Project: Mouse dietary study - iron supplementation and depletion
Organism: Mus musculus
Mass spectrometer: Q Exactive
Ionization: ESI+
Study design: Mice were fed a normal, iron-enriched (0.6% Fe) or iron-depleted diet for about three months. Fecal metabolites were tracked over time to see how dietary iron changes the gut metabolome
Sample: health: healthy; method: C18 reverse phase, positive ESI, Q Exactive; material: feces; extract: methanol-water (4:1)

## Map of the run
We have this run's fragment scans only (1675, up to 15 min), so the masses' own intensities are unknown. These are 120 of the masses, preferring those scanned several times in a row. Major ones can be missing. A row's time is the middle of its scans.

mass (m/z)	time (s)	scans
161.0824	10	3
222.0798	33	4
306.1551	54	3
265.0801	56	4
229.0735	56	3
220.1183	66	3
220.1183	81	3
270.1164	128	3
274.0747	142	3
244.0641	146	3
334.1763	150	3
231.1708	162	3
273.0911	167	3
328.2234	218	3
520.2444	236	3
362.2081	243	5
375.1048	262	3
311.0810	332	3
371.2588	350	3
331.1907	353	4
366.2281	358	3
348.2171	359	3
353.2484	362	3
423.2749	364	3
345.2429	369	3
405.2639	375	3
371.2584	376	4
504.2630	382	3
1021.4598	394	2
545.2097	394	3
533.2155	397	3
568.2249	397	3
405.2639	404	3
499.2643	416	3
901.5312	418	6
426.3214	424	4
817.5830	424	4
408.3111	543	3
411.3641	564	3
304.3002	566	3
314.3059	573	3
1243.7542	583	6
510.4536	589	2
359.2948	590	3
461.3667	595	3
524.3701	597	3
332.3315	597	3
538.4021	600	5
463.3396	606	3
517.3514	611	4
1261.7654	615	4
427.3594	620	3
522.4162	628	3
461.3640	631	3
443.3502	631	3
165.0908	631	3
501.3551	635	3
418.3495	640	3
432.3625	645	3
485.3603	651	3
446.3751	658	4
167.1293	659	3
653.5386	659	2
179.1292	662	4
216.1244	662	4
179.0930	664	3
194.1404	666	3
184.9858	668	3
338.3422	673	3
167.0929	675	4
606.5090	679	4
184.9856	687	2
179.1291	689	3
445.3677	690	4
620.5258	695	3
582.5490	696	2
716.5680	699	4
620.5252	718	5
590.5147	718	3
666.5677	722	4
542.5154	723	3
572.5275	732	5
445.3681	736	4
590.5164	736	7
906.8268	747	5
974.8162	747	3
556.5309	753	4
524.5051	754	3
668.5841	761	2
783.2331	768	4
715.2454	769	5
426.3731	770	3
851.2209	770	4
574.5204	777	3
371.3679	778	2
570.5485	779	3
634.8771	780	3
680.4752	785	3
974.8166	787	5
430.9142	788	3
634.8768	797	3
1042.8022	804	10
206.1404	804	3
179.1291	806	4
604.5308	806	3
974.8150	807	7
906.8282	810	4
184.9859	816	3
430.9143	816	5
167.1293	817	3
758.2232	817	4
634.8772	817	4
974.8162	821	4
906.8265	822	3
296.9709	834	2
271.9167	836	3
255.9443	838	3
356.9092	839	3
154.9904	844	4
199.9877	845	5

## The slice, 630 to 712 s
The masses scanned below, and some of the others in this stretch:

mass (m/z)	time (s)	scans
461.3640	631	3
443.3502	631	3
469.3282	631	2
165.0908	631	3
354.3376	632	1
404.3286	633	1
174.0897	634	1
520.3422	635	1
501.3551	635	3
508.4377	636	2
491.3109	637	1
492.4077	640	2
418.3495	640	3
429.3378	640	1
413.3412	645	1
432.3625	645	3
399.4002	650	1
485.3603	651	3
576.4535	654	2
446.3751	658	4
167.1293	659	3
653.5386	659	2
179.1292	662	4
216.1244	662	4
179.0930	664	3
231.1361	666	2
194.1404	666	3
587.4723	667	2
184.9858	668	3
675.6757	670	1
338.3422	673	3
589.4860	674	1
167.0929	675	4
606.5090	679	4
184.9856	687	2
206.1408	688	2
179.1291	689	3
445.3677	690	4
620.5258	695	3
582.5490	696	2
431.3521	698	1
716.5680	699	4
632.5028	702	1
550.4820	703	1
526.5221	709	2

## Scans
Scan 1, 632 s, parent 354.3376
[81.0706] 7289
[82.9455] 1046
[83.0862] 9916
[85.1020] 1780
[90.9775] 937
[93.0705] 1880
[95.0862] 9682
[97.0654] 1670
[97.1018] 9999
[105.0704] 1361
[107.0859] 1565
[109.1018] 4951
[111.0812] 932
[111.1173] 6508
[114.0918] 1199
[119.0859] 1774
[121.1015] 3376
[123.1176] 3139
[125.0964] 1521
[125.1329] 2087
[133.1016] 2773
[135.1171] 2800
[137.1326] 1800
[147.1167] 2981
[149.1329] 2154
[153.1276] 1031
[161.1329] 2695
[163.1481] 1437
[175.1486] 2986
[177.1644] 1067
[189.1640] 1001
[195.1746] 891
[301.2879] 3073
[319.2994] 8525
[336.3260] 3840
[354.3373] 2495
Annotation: Level 3: related to the [M+H]+ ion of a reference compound, NCCCCCCCCCCCCCCCC(=O)C1CCCCC1, with +O (+15.9949 Da). (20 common, 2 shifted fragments) So [M+H]+ of C22H43NO2. The link is tentative.
Assigned peaks: 354.3373: precursor; 319.2994: C22H39O+; 163.1481: C12H19+; 149.1329: C11H17+; 135.1171: C10H15+; 125.1329: C9H17+; 125.0964: C8H13O+; 123.1176: C9H15+; 121.1015: C9H13+; 114.0918: C6H12NO+; 111.1173: C8H15+; 111.0812: C7H11O+; 109.1018: C8H13+; 107.0859: C8H11+; 97.1018: C7H13+; 97.0654: C6H9O+; 95.0862: C7H11+; 93.0705: C7H9+; 85.1020: C6H13+; 83.0862: C6H11+; 81.0706: C6H9+

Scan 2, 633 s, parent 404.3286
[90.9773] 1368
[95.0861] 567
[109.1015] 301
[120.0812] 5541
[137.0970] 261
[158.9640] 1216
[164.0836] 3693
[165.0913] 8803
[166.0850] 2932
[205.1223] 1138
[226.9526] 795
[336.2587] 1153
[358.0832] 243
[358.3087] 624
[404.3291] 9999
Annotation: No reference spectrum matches. Ranked ion formulas (unconfirmed): C22H47NO3P+, score 0.11. Fragments with one fitting formula: 120.0812 C8H10N+, 95.0861 C7H11+. Often a marker: 120.0812 (phenylalanine immonium); isomers are possible.

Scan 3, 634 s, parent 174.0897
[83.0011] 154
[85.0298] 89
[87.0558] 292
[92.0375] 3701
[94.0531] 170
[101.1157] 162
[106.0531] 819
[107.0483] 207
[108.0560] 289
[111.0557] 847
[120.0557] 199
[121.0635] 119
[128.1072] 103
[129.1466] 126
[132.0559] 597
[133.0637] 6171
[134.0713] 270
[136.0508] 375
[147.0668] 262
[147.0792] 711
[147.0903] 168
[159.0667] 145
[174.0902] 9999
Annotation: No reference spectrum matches. No formula scored well. Mass differences fit HCN to 147.0792. Fragments with one fitting formula: 132.0559 C7H6N3+, 111.0557 C5H7N2O+.

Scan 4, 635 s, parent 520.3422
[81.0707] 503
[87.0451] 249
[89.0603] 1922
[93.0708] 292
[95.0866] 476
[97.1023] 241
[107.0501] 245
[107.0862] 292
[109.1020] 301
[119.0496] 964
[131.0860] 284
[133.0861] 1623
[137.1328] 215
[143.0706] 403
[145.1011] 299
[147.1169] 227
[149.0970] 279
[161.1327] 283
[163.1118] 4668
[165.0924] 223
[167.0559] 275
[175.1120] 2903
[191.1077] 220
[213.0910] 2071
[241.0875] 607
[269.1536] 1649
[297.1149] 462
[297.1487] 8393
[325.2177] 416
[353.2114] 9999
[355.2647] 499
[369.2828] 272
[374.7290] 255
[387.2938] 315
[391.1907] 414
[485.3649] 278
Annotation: Ion C33H46NO4+, likely [M+NH4]+ of C33H42O4; structure open.
Assigned peaks: 391.1907: C25H27O4+; 355.2647: C24H35O2+; 353.2114: C23H29O3+; 325.2177: C22H29O2+; 297.1487: C19H21O3+; 269.1536: C18H21O2+; 241.0875: C15H13O3+; 213.0910: C14H13O2+; 175.1120: C12H15O+; 163.1118: C11H15O+; 143.0706: C7H11O3+; 119.0496: C8H7O+; 95.0866: C7H11+; 81.0707: C6H9+

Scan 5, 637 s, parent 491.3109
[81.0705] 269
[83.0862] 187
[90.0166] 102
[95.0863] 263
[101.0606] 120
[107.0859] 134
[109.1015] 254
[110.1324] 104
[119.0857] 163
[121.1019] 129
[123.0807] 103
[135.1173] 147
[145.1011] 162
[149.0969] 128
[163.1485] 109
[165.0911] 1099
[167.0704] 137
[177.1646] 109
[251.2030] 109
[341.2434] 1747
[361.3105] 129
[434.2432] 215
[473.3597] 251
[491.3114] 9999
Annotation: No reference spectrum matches. Ranked ion formulas (unconfirmed): C27H43N2O6+, score 0.17. Fragments with one fitting formula: 163.1485 C12H19+, 149.0969 C10H13O+, 145.1011 C11H13+, 135.1173 C10H15+, 123.0807 C8H11O+, 121.1019 C9H13+, 119.0857 C9H11+, 109.1015 C8H13+, 107.0859 C8H11+, 101.0606 C5H9O2+, 95.0863 C7H11+, 83.0862 C6H11+, 81.0705 C6H9+.

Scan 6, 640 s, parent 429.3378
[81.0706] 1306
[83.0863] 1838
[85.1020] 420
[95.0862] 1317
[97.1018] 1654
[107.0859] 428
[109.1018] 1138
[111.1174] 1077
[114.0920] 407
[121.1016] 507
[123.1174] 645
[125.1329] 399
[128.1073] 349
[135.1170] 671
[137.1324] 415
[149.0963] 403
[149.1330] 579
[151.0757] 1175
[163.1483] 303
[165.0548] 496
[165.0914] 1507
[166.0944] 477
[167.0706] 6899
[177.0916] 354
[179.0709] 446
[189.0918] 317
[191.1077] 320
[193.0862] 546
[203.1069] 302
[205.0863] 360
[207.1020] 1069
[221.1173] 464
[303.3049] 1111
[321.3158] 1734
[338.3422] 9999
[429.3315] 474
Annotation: Composition C28H45O3+; not identified further. A better scan would help confirm this.
Assigned peaks: 321.3158: C22H41O+; 303.3049: C22H39+; 221.1173: C13H17O3+; 207.1020: C12H15O3+; 193.0862: C11H13O3+; 179.0709: C10H11O3+; 167.0706: C9H11O3+; 165.0914: C10H13O2+; 165.0548: C9H9O3+; 151.0757: C9H11O2+; 149.1330: C11H17+; 149.0963: C10H13O+; 137.1324: C10H17+; 135.1170: C10H15+; 123.1174: C9H15+; 121.1016: C9H13+; 111.1174: C8H15+; 109.1018: C8H13+; 107.0859: C8H11+; 97.1018: C7H13+; 95.0862: C7H11+; 85.1020: C6H13+; 83.0863: C6H11+; 81.0706: C6H9+

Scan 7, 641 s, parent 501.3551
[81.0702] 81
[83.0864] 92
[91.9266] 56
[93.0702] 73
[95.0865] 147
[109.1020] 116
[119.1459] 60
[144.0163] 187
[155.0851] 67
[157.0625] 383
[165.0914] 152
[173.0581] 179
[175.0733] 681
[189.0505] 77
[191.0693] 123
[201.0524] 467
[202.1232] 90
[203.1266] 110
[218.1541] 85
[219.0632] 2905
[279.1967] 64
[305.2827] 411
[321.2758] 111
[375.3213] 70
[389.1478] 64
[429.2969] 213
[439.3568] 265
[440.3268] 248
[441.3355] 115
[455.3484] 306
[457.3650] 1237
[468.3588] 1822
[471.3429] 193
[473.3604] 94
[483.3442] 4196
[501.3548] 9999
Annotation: Ion C29H50NaO5+, likely [M+Na]+ of C29H50O5; structure open.
Assigned peaks: 501.3548: precursor; 483.3442: C29H48NaO4+; 457.3650: C28H50NaO3+; 439.3568: C28H48NaO2+; 429.2969: C25H42NaO4+; 305.2827: C19H38NaO+; 219.0632: C10H12NaO4+; 201.0524: C10H10NaO3+; 175.0733: C9H12NaO2+; 173.0581: C9H10NaO2+; 157.0625: C9H10NaO+

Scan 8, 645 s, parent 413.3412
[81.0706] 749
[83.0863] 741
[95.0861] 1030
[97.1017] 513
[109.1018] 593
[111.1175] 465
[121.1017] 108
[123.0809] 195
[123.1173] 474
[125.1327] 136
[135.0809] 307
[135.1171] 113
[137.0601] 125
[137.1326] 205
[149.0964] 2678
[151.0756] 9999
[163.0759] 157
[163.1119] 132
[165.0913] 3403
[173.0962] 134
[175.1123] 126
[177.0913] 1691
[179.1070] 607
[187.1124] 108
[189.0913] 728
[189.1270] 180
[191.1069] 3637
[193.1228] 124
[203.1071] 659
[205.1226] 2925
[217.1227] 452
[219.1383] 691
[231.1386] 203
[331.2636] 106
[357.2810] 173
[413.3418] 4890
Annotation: Composition C28H45O2+; not identified further.
Assigned peaks: 413.3418: precursor; 219.1383: C14H19O2+; 217.1227: C14H17O2+; 205.1226: C13H17O2+; 203.1071: C13H15O2+; 191.1069: C12H15O2+; 189.0913: C12H13O2+; 179.1070: C11H15O2+; 177.0913: C11H13O2+; 165.0913: C10H13O2+; 151.0756: C9H11O2+; 149.0964: C10H13O+; 123.1173: C9H15+; 111.1175: C8H15+; 109.1018: C8H13+; 97.1017: C7H13+; 95.0861: C7H11+; 83.0863: C6H11+; 81.0706: C6H9+

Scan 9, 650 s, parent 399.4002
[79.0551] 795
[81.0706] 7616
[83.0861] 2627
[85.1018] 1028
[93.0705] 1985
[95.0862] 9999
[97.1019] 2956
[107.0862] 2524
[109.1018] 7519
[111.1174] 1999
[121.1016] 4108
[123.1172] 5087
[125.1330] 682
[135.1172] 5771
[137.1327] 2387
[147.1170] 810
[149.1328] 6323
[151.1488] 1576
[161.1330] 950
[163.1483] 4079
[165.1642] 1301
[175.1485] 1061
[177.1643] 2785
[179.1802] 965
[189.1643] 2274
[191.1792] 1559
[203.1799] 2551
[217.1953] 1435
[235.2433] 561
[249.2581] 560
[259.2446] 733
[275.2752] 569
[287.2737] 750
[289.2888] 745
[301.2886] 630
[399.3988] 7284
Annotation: Composition C29H51+; not identified further.
Assigned peaks: 399.3988: precursor; 301.2886: C22H37+; 289.2888: C21H37+; 287.2737: C21H35+; 275.2752: C20H35+; 249.2581: C18H33+; 235.2433: C17H31+; 217.1953: C16H25+; 203.1799: C15H23+; 191.1792: C14H23+; 189.1643: C14H21+; 179.1802: C13H23+; 177.1643: C13H21+; 175.1485: C13H19+; 165.1642: C12H21+; 163.1483: C12H19+; 161.1330: C12H17+; 151.1488: C11H19+; 149.1328: C11H17+; 147.1170: C11H15+; 137.1327: C10H17+; 135.1172: C10H15+; 125.1330: C9H17+; 123.1172: C9H15+; 121.1016: C9H13+; 111.1174: C8H15+; 109.1018: C8H13+; 107.0862: C8H11+; 97.1019: C7H13+; 95.0862: C7H11+; 93.0705: C7H9+; 85.1018: C6H13+; 83.0861: C6H11+; 81.0706: C6H9+; 79.0551: C6H7+

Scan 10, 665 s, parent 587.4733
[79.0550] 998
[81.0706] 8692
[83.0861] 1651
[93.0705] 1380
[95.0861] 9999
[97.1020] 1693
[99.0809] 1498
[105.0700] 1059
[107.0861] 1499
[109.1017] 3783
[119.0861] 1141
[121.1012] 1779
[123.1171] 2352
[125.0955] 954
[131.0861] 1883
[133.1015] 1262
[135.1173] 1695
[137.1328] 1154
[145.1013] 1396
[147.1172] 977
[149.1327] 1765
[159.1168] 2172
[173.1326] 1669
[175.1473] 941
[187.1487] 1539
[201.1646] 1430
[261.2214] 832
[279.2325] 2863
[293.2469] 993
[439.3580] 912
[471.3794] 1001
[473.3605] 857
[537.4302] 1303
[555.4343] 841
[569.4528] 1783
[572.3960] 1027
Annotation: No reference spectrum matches. No formula scored well. Fragments with one fitting formula: 173.1326 C13H17+, 159.1168 C12H15+, 149.1327 C11H17+, 147.1172 C11H15+, 145.1013 C11H13+, 137.1328 C10H17+, 135.1173 C10H15+, 133.1015 C10H13+, 131.0861 C10H11+, 123.1171 C9H15+, 121.1012 C9H13+, 119.0861 C9H11+, 109.1017 C8H13+, 107.0861 C8H11+, 105.0700 C8H9+, 99.0809 C6H11O+, 97.1020 C7H13+, 95.0861 C7H11+, 93.0705 C7H9+, 83.0861 C6H11+, 81.0706 C6H9+, 79.0550 C6H7+.

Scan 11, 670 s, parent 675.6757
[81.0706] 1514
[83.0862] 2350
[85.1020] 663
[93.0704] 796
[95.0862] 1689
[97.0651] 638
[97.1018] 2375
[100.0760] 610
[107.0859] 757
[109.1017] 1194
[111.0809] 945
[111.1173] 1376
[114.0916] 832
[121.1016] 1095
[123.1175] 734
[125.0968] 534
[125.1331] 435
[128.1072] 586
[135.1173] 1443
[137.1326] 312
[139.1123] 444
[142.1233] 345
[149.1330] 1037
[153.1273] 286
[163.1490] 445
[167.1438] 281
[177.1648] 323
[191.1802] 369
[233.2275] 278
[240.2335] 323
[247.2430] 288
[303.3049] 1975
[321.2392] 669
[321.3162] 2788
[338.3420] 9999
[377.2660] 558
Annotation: Composition C44H87N2O2+; not identified further.
Assigned peaks: 338.3420: C22H44NO+; 321.3162: C22H41O+; 303.3049: C22H39+; 163.1490: C12H19+; 149.1330: C11H17+; 139.1123: C9H15O+; 135.1173: C10H15+; 128.1072: C7H14NO+; 125.1331: C9H17+; 125.0968: C8H13O+; 123.1175: C9H15+; 121.1016: C9H13+; 114.0916: C6H12NO+; 111.1173: C8H15+; 111.0809: C7H11O+; 109.1017: C8H13+; 107.0859: C8H11+; 100.0760: C5H10NO+; 97.1018: C7H13+; 97.0651: C6H9O+; 95.0862: C7H11+; 93.0704: C7H9+; 85.1020: C6H13+; 83.0862: C6H11+; 81.0706: C6H9+

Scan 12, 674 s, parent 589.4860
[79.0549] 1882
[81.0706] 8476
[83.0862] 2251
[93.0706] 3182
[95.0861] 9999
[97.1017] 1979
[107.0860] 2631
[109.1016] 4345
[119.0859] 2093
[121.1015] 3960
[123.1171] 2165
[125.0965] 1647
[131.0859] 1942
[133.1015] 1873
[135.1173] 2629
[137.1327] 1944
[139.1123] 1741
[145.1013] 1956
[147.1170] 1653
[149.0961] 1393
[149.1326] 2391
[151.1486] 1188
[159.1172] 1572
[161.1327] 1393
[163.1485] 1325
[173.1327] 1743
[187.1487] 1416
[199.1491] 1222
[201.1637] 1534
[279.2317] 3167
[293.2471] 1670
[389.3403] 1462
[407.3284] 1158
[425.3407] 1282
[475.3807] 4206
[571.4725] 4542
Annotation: Best ion formula, uncertain: C37H65O5+. A better scan would help confirm this.
Assigned peaks: 571.4725: C37H63O4+; 475.3807: C30H51O4+; 293.2471: C19H33O2+; 279.2317: C18H31O2+; 201.1637: C15H21+; 199.1491: C15H19+; 187.1487: C14H19+; 173.1327: C13H17+; 163.1485: C12H19+; 161.1327: C12H17+; 159.1172: C12H15+; 151.1486: C11H19+; 149.1326: C11H17+; 149.0961: C10H13O+; 147.1170: C11H15+; 145.1013: C11H13+; 139.1123: C9H15O+; 137.1327: C10H17+; 135.1173: C10H15+; 133.1015: C10H13+; 131.0859: C10H11+; 125.0965: C8H13O+; 123.1171: C9H15+; 121.1015: C9H13+; 119.0859: C9H11+; 109.1016: C8H13+; 107.0860: C8H11+; 97.1017: C7H13+; 95.0861: C7H11+; 93.0706: C7H9+; 83.0862: C6H11+; 81.0706: C6H9+; 79.0549: C6H7+

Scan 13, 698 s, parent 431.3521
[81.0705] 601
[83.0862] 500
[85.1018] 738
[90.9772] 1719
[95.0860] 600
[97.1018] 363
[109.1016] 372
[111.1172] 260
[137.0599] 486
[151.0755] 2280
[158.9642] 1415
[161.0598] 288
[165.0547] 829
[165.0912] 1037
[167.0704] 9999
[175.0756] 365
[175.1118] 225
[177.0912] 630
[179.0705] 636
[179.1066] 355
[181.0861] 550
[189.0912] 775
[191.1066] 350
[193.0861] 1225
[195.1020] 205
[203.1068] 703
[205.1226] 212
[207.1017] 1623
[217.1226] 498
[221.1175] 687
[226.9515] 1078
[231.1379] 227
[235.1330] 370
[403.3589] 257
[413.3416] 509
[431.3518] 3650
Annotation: Composition C28H47O3+; not identified further.
Assigned peaks: 431.3518: precursor; 413.3416: C28H45O2+; 221.1175: C13H17O3+; 217.1226: C14H17O2+; 207.1017: C12H15O3+; 203.1068: C13H15O2+; 193.0861: C11H13O3+; 189.0912: C12H13O2+; 181.0861: C10H13O3+; 179.0705: C10H11O3+; 177.0912: C11H13O2+; 167.0704: C9H11O3+; 165.0912: C10H13O2+; 165.0547: C9H9O3+; 151.0755: C9H11O2+; 137.0599: C8H9O2+; 95.0860: C7H11+; 85.1018: C6H13+; 83.0862: C6H11+; 81.0705: C6H9+

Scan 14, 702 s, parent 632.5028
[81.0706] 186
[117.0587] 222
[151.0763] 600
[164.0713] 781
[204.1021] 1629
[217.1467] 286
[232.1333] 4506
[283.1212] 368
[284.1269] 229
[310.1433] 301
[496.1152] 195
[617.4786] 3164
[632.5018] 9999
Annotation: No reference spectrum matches. Ranked ion formulas (unconfirmed): C35H71NO6P+, score 0.56. Top candidate: [M+H]+ of C35H70NO6P. If C35H71NO6P+: assigned ions: 284.1269 C10H23NO6P+, 232.1333 C14H18NO2+, 204.1021 C12H14NO2+, 164.0713 C9H10NO2+, 151.0763 C9H11O2+, 81.0706 C6H9+.

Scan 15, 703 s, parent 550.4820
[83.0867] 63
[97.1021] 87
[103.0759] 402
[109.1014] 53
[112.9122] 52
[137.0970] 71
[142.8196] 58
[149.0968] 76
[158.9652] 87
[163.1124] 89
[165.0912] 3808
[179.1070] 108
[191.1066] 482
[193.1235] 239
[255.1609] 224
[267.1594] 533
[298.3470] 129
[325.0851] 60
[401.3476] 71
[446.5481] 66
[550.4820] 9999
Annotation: Lipid Cer 32:0;O3 (C32H65NO4, [M+Na]+); chains and positions are not fixed. This ion alone may not settle the call.
Assigned peaks: 550.4820: precursor; 193.1235: C12H17O2+; 165.0912: C10H13O2+; 103.0759: C5H11O2+

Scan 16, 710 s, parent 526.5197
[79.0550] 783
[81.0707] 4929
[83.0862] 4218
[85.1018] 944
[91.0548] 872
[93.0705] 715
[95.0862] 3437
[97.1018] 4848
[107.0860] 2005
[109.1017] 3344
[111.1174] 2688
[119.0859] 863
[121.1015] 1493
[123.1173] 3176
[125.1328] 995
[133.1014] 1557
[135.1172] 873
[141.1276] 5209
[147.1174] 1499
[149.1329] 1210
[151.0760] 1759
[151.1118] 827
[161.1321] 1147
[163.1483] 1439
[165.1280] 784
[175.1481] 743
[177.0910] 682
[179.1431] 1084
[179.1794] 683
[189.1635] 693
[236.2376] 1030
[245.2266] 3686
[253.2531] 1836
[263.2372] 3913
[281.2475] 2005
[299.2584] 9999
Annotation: Formula C33H67NO3 ([M+H]+), rings plus double bonds: 1. No structure assigned.
Assigned peaks: 299.2584: C18H35O3+; 281.2475: C18H33O2+; 263.2372: C18H31O+; 253.2531: C17H33O+; 245.2266: C18H29+; 236.2376: C16H30N+; 189.1635: C14H21+; 179.1794: C13H23+; 179.1431: C12H19O+; 175.1481: C13H19+; 165.1280: C11H17O+; 163.1483: C12H19+; 161.1321: C12H17+; 151.1118: C10H15O+; 149.1329: C11H17+; 147.1174: C11H15+; 141.1276: C9H17O+; 135.1172: C10H15+; 133.1014: C10H13+; 125.1328: C9H17+; 123.1173: C9H15+; 121.1015: C9H13+; 119.0859: C9H11+; 111.1174: C8H15+; 109.1017: C8H13+; 107.0860: C8H11+; 97.1018: C7H13+; 95.0862: C7H11+; 93.0705: C7H9+; 91.0548: C7H7+; 85.1018: C6H13+; 83.0862: C6H11+; 81.0707: C6H9+; 79.0550: C6H7+

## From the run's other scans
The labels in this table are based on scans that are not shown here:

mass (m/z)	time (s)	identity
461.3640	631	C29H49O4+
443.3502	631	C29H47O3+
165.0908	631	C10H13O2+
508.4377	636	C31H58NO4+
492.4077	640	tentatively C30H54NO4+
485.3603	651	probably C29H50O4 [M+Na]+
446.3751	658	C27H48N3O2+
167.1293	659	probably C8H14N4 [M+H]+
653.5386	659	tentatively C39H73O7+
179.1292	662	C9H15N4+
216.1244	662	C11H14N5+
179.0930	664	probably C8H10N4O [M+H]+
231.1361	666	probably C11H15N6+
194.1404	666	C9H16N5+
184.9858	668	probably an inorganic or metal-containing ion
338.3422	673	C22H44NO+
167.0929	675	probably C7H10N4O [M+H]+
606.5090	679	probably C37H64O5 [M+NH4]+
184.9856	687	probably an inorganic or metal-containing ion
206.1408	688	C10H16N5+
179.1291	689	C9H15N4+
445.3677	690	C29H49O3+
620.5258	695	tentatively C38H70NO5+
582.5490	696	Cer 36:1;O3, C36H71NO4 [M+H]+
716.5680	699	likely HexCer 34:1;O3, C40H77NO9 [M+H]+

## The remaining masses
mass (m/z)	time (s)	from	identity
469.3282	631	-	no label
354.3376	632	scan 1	probably C22H43NO2 [M+H]+
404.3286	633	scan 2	no label
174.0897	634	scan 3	no label
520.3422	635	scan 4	probably C33H42O4 [M+NH4]+
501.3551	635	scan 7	probably C29H50O5 [M+Na]+
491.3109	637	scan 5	no label
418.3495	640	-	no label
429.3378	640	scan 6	probably C28H45O3+
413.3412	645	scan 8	C28H45O2+
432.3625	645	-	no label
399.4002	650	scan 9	C29H51+
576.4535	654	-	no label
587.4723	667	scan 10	no label
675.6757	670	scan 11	C44H87N2O2+
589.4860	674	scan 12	tentatively C37H65O5+
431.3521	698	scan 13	C28H47O3+
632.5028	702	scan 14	no label
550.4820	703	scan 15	likely Cer 32:0;O3, C32H65NO4 [M+Na]+
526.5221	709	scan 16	probably C33H67NO3 [M+H]+